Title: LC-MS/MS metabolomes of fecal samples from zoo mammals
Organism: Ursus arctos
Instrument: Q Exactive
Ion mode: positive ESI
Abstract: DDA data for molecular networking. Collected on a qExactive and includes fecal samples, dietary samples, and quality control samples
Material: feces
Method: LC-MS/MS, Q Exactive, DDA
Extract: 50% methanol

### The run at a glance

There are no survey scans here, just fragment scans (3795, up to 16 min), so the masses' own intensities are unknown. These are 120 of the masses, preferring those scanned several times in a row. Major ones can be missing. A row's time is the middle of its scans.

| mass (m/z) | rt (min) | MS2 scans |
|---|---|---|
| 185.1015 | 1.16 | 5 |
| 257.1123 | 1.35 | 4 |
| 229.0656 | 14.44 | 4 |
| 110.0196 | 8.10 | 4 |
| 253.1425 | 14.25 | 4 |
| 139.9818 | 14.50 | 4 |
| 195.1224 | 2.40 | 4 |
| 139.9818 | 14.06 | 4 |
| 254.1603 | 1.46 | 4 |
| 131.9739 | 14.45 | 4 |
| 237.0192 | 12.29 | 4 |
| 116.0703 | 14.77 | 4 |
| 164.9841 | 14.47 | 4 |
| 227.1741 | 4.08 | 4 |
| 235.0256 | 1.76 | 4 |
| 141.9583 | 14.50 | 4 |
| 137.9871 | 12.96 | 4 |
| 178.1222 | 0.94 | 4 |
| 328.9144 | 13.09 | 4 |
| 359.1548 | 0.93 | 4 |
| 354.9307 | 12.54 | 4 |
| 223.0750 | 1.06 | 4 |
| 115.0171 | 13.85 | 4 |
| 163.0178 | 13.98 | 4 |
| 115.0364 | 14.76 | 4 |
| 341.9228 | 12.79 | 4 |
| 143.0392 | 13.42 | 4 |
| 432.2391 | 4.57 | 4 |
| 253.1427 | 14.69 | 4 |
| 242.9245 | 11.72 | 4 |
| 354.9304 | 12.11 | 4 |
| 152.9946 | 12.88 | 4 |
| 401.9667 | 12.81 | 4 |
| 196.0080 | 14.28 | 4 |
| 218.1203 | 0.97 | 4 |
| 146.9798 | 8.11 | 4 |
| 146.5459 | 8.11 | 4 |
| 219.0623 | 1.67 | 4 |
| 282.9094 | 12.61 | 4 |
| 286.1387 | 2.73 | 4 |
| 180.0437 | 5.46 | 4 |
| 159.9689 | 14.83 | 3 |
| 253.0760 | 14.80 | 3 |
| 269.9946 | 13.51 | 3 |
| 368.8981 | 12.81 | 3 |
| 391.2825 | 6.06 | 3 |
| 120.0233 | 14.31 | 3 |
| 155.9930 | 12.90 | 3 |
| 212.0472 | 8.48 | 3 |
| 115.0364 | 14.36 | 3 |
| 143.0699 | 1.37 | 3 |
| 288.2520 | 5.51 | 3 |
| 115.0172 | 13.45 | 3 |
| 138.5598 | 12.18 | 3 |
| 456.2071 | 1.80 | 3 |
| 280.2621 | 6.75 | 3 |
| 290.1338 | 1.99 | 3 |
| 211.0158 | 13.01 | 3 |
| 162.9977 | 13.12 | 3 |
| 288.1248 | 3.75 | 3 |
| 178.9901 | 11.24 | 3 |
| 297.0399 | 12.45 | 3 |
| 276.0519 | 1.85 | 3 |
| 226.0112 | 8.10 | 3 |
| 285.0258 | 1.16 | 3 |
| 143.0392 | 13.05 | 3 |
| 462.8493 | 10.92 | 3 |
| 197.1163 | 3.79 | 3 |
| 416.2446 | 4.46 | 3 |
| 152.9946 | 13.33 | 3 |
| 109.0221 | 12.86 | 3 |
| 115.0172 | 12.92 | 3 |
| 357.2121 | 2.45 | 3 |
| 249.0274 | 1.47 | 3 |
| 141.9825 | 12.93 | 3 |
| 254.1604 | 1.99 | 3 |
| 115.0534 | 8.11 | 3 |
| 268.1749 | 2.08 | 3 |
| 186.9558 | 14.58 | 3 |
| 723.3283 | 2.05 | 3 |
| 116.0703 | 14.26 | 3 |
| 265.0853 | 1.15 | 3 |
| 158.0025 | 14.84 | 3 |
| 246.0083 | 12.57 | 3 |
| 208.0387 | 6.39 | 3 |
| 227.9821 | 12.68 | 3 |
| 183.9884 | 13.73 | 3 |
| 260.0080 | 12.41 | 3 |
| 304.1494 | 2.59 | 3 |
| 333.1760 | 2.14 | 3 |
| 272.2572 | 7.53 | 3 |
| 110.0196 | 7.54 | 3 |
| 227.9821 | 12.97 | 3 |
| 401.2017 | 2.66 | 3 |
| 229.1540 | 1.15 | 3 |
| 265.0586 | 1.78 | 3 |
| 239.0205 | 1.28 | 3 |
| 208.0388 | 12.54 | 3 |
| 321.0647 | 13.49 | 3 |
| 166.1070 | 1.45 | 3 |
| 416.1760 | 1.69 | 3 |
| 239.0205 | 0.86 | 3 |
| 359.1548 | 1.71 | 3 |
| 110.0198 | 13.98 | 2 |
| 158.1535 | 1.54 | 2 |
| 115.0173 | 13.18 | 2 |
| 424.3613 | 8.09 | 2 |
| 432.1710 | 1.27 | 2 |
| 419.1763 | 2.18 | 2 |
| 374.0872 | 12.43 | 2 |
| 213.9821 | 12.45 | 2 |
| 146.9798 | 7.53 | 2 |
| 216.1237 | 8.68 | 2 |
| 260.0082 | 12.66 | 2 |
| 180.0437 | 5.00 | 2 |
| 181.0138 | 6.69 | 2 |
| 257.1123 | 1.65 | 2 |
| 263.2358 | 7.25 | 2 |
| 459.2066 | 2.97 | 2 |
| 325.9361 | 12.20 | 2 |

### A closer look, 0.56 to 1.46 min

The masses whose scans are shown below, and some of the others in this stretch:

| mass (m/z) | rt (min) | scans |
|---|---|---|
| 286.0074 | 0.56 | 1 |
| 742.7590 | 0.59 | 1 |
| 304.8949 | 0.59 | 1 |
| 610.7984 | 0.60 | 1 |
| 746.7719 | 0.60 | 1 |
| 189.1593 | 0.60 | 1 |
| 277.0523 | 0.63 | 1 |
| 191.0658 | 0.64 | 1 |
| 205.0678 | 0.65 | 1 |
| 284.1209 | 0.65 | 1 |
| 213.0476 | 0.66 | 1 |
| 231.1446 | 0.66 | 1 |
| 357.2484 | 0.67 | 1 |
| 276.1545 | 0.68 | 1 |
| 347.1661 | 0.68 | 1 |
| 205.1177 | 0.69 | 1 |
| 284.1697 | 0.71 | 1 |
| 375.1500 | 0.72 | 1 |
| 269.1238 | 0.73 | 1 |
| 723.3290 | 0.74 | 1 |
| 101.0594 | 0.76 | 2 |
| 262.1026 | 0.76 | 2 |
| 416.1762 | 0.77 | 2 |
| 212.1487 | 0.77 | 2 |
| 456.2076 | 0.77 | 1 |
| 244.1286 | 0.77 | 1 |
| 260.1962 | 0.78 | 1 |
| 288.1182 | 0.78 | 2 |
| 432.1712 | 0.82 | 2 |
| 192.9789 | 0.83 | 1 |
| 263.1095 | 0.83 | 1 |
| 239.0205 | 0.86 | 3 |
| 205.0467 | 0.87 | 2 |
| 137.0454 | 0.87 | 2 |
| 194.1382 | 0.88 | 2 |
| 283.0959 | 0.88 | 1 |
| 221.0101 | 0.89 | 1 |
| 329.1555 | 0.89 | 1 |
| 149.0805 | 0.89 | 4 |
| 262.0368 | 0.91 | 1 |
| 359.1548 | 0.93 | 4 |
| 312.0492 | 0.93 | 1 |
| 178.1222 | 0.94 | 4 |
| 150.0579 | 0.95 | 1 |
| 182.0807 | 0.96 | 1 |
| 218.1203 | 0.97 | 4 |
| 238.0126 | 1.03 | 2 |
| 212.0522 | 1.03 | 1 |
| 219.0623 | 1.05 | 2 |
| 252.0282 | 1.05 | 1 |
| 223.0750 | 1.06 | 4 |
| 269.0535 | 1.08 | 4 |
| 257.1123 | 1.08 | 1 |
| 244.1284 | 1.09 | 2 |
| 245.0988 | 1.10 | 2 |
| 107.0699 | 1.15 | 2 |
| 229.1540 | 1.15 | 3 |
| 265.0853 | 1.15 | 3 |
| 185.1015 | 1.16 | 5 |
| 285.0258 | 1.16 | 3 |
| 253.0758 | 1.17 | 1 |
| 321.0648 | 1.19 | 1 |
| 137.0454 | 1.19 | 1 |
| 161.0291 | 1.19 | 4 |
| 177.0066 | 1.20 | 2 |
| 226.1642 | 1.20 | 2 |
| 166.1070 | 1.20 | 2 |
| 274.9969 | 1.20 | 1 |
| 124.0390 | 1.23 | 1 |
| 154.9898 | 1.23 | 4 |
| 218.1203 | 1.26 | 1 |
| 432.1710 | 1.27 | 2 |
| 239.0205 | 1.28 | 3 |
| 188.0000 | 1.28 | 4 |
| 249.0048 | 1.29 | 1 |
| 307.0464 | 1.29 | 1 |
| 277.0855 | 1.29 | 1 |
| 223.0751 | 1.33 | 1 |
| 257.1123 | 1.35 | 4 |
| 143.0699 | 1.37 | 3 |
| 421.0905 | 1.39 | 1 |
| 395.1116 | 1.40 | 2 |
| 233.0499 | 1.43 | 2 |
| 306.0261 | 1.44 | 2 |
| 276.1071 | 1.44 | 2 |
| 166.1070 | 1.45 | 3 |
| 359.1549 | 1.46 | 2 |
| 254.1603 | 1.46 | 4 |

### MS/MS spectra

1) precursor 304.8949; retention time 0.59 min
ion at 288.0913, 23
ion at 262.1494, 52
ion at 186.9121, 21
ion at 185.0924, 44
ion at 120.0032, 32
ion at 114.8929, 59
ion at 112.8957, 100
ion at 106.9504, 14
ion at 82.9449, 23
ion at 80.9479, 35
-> Reads as inorganic or metal-containing ion.

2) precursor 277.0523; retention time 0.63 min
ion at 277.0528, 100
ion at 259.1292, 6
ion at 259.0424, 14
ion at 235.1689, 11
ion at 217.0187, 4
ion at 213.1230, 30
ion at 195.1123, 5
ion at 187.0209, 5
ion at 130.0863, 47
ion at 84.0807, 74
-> Losses from the precursor: H2O to 259.0424.

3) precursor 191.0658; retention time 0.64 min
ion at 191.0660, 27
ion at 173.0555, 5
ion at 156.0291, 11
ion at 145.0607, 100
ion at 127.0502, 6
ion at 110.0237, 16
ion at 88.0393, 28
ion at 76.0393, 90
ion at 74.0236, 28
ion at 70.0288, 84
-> Losses from the precursor: H2O + NH3 to 156.0291, CH2O2 to 145.0607. Fragments: 145.0607 C5H9N2O3+, 110.0237 C5H4NO2+, 88.0393 C3H6NO2+, 76.0393 C2H6NO2+, 74.0236 C2H4NO2+, 70.0288 C3H4NO+. Tentatively H-ASP(GLY-OH)-OH, NC(CC(=O)NCC(=O)O)C(=O)O (C6H10N2O5, [M+H]+). Class: Carboxylic acids and derivatives.
Chance of each structure for C6H10N2O5 [M+H]+: H-ASP(GLY-OH)-OH, NC(CC(=O)NCC(=O)O)C(=O)O (0.54); NC(CC(=O)O)C(=O)NCC(=O)O (0.08); other (0.38)

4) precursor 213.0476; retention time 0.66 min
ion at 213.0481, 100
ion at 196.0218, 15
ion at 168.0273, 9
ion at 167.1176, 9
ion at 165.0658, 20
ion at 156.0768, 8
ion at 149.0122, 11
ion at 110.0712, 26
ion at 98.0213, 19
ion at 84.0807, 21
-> Comes out with scan 3, and together they fit one molecule, C6H10N2O5, as [M+H]+ there and [M+Na]+ here. So this ion is probably C6H10N2NaO5+.

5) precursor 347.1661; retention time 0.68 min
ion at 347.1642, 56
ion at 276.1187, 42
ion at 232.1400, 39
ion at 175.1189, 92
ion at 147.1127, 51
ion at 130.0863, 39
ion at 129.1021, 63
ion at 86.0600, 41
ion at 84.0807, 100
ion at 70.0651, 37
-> Ranked ion formulas (unconfirmed): C12H23N6O6+ 0.75. The first would be C12H22N6O6 as [M+H]+. If C12H23N6O6+: fragment formulas: 276.1187 C10H18N3O6+, 175.1189 C6H15N4O2+, 147.1127 C6H15N2O2+, 129.1021 C6H13N2O+, 86.0600 C4H8NO+, 84.0807 C5H10N+.

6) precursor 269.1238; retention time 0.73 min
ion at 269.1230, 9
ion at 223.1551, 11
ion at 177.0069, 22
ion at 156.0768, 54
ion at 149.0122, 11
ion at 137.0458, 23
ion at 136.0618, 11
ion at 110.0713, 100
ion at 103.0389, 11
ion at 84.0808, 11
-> Fragments: 156.0768 C6H10N3O2+, 110.0713 C5H8N3+. Tentatively N-Acetyl-L-carnosine, CC(=O)NCCC(=O)NC(Cc1cnc[nH]1)C(=O)O or a related isomer (C11H16N4O4, [M+H]+).
Chance of each structure for C11H16N4O4 [M+H]+: N-Acetyl-L-carnosine, CC(=O)NCCC(=O)NC(Cc1cnc[nH]1)C(=O)O (0.47); Hydroxyprolyl-Histidine, O=C(O)C(Cc1cnc[nH]1)NC(=O)C1CC(O)CN1 (0.05); CCC(=O)NCC(=O)NC(Cc1cnc[nH]1)C(=O)O (0.03); other (0.45)

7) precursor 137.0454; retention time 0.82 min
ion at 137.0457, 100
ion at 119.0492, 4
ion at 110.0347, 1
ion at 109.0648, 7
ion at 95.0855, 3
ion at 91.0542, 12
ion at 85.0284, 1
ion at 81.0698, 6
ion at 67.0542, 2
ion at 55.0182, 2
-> Losses from the precursor: HCN to 110.0347. Fragment formulas: 110.0347 C4H4N3O+, 55.0182 C3H3O+. Ion formula C5H5N4O+; adduct and structure open.

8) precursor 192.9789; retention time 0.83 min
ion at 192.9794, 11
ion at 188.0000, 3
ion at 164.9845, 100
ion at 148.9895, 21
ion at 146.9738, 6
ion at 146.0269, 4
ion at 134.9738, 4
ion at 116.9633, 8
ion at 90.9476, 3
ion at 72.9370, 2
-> Reads as inorganic or metal-containing ion.

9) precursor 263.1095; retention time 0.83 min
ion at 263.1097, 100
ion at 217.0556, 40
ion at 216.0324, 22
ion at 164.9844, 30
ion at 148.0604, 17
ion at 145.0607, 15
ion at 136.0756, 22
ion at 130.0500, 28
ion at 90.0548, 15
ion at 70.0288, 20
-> By mass alone: 145.0607 C5H9N2O3+, 136.0756 C8H10NO+, 90.0548 C3H8NO2+. Commonly read as 136.0756 (tyrosine immonium), though other structures fit.

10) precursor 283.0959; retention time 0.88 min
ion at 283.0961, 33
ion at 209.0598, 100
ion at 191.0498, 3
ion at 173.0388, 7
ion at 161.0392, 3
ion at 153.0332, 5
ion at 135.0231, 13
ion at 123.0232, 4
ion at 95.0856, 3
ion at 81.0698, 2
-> Ranked ion formulas (unconfirmed): C17H15O4+ 0.66.

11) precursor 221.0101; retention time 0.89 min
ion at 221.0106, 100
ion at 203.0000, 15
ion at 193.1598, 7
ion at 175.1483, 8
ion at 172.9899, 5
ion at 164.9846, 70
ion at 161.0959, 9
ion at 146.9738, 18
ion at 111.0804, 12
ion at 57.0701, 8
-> Probably not a sample metabolite as such: iron adduct ion, FeC6H13O5+.

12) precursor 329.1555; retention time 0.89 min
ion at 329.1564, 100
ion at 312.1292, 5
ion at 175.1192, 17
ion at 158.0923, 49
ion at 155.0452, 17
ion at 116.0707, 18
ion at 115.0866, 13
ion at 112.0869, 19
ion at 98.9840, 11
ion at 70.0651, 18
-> Losses from the precursor: NH3 to 312.1292. Fragment formulas: 158.0923 C6H12N3O2+, 112.0869 C5H10N3+, 70.0651 C4H8N+. C12H21N6O5+; most likely C12H20N6O5 as [M+H]+. No structure assigned.

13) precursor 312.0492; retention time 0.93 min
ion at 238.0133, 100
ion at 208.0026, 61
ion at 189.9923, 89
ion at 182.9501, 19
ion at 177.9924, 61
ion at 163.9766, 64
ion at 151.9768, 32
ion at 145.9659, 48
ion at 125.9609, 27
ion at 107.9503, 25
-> Probably not a sample metabolite as such: iron adduct ion, FeC9H20O8+.

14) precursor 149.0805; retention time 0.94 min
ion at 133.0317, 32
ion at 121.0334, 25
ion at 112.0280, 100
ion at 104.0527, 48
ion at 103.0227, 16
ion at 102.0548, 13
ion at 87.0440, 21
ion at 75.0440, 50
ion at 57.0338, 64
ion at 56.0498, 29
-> Fragment formulas: 87.0440 C4H7O2+, 75.0440 C3H7O2+, 57.0338 C3H5O+. Ion formula C6H13O4+; adduct and structure open. Some main peaks are unassigned, so the spectrum may be mixed.

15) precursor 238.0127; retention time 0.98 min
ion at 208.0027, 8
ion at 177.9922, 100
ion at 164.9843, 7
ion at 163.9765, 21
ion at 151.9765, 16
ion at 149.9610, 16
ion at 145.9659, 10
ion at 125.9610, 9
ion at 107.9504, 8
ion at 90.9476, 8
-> Reads as inorganic or metal-containing ion.

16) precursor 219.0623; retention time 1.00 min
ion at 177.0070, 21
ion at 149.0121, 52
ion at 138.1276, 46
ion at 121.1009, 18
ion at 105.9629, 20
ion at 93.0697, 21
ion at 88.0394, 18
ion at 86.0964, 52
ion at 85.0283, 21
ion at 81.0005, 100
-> By mass alone: 93.0697 C7H9+, 88.0394 C3H6NO2+, 86.0964 C5H12N+, 85.0283 C4H5O2+. Commonly read as 86.0964 (leucine or isoleucine immonium), though other structures fit.

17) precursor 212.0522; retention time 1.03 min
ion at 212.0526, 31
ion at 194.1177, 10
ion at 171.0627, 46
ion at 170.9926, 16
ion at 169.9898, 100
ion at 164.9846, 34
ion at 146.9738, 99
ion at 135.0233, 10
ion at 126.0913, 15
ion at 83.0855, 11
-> Ion formula C7H11NNaO5+; adduct and structure open. This ion alone may not settle the call. Some main peaks are unassigned, so the spectrum may be mixed.

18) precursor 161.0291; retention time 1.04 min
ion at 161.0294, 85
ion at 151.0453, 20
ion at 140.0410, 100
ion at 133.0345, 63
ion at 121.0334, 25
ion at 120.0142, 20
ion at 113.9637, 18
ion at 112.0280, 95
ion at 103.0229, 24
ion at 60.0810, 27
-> Probably not a sample metabolite as such: magnesium adduct ion, MgC5H8NO2Na+.

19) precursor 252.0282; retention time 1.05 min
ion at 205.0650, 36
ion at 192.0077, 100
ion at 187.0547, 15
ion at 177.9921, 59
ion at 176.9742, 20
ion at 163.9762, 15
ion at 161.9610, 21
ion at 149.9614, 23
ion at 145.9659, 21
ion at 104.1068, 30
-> Probably not a sample metabolite as such: iron adduct ion, FeC7H16O6+.

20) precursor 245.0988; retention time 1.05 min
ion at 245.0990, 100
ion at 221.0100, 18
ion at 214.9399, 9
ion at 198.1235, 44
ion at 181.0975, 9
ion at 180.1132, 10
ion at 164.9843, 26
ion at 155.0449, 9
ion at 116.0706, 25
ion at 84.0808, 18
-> Unassigned.

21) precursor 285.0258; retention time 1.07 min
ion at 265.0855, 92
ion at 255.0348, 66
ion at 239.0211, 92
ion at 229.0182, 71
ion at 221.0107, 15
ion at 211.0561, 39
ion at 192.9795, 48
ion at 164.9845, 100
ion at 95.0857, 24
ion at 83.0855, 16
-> Probably not a sample metabolite as such: iron adduct ion, FeC7H17O8+. This scan alone may not settle the call.

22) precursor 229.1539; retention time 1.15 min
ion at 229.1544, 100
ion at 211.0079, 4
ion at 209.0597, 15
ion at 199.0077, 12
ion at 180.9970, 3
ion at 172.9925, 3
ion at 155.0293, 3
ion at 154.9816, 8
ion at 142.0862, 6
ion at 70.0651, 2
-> Ion formula C11H21N2O3+; adduct and structure open. This scan alone may not settle the call.

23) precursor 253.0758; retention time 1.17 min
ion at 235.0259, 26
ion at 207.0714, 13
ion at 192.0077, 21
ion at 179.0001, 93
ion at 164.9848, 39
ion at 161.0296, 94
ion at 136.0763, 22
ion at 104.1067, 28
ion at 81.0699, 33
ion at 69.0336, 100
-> Losses from the precursor: CH2O2 to 207.0714. By mass alone: 136.0763 C8H10NO+, 81.0699 C6H9+, 69.0336 C4H5O+. Commonly read as 136.0763 (tyrosine immonium), though other structures fit.

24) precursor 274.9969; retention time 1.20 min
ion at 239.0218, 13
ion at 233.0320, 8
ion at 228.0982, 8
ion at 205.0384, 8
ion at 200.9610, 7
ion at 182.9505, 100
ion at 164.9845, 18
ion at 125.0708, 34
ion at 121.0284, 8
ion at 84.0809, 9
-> Reads as inorganic or metal-containing ion.

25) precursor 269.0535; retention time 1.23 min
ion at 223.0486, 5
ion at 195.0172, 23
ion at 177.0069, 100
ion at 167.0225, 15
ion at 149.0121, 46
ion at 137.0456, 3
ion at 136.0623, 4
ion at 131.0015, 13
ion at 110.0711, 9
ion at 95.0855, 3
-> Reads as metal adduct ion.

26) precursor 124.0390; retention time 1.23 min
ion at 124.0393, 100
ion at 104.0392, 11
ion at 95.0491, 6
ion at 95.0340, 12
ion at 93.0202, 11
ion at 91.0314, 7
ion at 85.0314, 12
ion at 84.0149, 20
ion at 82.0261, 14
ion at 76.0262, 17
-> C6H6NO2+; most likely C6H5NO2 as [M+H]+. No structure assigned.

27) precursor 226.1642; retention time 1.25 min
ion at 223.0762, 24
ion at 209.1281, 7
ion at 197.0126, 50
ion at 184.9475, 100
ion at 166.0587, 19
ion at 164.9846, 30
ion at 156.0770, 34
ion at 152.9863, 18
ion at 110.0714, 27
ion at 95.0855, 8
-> By mass alone: 95.0855 C7H11+.

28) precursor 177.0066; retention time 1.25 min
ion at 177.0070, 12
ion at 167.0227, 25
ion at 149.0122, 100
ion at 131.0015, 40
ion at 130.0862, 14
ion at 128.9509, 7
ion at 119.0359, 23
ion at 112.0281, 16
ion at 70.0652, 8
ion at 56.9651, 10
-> Reads as metal adduct ion.

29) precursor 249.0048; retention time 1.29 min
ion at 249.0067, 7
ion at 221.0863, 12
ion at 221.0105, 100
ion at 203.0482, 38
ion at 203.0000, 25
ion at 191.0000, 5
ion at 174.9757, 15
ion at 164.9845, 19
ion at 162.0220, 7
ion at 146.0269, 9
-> Losses from the precursor: CO to 221.0105, CH2O2 to 203.0000.

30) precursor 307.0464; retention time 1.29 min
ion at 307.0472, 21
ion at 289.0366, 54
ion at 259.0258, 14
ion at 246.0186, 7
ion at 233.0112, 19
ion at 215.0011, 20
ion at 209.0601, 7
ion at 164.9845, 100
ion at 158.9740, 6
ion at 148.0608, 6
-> Losses from the precursor: H2O to 289.0366. Ranked ion formulas (unconfirmed): C13H12N2O5P+ 0.84; C14H12ClN2O4+ 0.12. The first would be C13H11N2O5P as [M+H]+. If C13H12N2O5P+: assigned ions: 289.0366 C13H10N2O4P+, 259.0258 C12H8N2O3P+, 233.0112 C10H6N2O3P+.

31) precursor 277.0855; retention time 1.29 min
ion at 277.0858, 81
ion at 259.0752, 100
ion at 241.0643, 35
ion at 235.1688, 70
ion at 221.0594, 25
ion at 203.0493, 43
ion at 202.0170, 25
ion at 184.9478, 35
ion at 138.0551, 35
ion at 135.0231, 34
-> Losses from the precursor: H2O to 259.0752, 2 H2O to 241.0643. By mass alone: 138.0551 C7H8NO2+.

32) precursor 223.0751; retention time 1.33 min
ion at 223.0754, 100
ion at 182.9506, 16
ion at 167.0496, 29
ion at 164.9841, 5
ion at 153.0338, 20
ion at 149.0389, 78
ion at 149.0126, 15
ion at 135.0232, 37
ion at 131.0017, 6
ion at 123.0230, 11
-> Ion formula probably C10H16NaO2S+. This ion alone may not settle the call.

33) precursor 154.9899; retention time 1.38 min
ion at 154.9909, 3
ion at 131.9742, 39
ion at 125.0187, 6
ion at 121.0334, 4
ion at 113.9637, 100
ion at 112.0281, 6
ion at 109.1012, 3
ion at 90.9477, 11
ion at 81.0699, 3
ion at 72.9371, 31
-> Reads as inorganic or metal-containing ion.

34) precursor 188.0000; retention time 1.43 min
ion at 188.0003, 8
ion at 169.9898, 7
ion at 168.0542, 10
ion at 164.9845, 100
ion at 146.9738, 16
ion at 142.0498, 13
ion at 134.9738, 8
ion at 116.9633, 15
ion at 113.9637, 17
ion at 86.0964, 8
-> Reads as inorganic or metal-containing ion.

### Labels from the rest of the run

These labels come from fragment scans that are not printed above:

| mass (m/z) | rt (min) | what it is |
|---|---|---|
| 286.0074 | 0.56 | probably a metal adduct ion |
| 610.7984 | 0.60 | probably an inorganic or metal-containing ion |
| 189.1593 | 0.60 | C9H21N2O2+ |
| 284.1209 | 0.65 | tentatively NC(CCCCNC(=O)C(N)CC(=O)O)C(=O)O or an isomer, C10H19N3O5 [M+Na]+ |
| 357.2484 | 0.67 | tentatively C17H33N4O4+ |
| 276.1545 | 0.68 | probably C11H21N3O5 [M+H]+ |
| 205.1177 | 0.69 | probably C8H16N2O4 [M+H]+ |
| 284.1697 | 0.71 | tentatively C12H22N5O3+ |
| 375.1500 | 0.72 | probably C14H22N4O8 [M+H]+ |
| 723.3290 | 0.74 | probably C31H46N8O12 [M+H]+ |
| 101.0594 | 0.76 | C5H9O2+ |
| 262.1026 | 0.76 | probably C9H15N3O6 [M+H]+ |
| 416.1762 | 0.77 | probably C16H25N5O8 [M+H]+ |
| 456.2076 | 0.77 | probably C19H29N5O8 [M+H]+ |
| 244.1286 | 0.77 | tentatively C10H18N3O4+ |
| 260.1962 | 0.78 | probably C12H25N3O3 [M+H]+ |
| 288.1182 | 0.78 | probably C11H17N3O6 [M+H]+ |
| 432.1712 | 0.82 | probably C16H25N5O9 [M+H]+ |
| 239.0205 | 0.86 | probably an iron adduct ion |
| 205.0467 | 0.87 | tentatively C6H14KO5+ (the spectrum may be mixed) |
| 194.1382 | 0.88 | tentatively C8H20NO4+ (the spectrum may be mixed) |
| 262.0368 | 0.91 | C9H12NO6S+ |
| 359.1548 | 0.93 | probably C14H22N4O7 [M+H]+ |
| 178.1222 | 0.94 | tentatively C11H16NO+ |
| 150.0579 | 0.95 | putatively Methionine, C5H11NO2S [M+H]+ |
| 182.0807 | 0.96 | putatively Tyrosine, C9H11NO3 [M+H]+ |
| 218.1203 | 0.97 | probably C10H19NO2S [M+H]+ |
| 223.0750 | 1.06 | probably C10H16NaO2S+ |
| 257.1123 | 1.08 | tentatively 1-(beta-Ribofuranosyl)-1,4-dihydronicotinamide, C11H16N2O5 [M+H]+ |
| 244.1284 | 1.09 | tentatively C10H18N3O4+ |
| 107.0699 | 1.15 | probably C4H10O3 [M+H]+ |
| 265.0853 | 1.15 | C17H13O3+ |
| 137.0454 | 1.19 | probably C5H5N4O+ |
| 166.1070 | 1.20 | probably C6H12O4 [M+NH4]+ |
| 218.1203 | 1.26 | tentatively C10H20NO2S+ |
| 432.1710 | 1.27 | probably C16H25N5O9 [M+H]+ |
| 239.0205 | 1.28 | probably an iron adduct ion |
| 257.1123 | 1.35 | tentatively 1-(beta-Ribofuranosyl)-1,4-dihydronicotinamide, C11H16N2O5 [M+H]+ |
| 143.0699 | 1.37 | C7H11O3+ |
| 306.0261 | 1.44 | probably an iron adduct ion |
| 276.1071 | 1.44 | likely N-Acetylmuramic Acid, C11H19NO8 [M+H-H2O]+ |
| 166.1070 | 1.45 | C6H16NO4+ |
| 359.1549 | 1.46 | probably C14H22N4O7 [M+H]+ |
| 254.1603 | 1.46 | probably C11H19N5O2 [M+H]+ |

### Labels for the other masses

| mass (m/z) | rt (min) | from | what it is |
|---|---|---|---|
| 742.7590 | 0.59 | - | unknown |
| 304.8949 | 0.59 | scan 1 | probably an inorganic or metal-containing ion |
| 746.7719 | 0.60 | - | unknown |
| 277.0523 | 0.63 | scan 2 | unknown |
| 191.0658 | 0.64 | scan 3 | tentatively H-ASP(GLY-OH)-OH, C6H10N2O5 [M+H]+ |
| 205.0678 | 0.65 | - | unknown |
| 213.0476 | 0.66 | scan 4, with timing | probably [M+Na]+ of the molecule that gives 191.0658 (tentatively H-ASP(GLY-OH)-OH) |
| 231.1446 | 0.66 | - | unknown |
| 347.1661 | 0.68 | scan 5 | unknown |
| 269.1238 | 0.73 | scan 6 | tentatively N-Acetyl-L-carnosine or an isomer, C11H16N4O4 [M+H]+ |
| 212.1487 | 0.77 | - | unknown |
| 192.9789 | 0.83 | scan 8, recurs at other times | probably an inorganic or metal-containing ion (perhaps background, or a peak's tail) |
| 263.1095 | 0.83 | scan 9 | unknown |
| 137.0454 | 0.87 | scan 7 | probably C5H5N4O+ |
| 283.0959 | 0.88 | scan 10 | unknown |
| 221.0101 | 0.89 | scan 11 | probably an iron adduct ion |
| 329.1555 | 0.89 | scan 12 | probably C12H20N6O5 [M+H]+ |
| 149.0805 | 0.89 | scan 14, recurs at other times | probably C6H13O4+ (the spectrum may be mixed) (perhaps background, or a peak's tail) |
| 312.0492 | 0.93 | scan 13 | probably an iron adduct ion |
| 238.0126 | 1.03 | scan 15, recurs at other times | probably an inorganic or metal-containing ion (perhaps background, or a peak's tail) |
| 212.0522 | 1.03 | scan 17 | probably C7H11NNaO5+ (the spectrum may be mixed) |
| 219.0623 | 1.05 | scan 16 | unknown |
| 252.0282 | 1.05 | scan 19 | probably an iron adduct ion |
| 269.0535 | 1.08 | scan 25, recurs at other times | probably a metal adduct ion (perhaps background, or a peak's tail) |
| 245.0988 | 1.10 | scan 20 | unknown |
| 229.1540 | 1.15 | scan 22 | probably C11H21N2O3+ |
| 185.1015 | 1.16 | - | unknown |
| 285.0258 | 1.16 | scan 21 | probably an iron adduct ion |
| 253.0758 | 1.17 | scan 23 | unknown |
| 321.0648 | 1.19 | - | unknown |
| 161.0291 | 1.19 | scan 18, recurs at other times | probably a magnesium adduct ion (perhaps background, or a peak's tail) |
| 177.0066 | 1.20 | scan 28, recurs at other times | probably a metal adduct ion (perhaps background, or a peak's tail) |
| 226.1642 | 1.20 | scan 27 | unknown |
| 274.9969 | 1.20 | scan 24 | probably an inorganic or metal-containing ion |
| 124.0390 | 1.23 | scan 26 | probably C6H5NO2 [M+H]+ |
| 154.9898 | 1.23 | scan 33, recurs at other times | probably an inorganic or metal-containing ion (perhaps background, or a peak's tail) |
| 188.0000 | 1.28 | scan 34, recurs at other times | probably an inorganic or metal-containing ion (perhaps background, or a peak's tail) |
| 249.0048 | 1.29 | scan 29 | unknown |
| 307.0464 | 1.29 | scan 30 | unknown |
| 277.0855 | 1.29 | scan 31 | unknown |
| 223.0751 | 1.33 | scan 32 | tentatively C10H16NaO2S+ |
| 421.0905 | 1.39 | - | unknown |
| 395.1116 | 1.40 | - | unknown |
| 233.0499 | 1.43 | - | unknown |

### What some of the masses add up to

- At 0.64 min, 2 masses probably come from one molecule, tentatively H-ASP(GLY-OH)-OH (C6H10N2O5): 191.0658 [M+H]+ and 213.0476 [M+Na]+.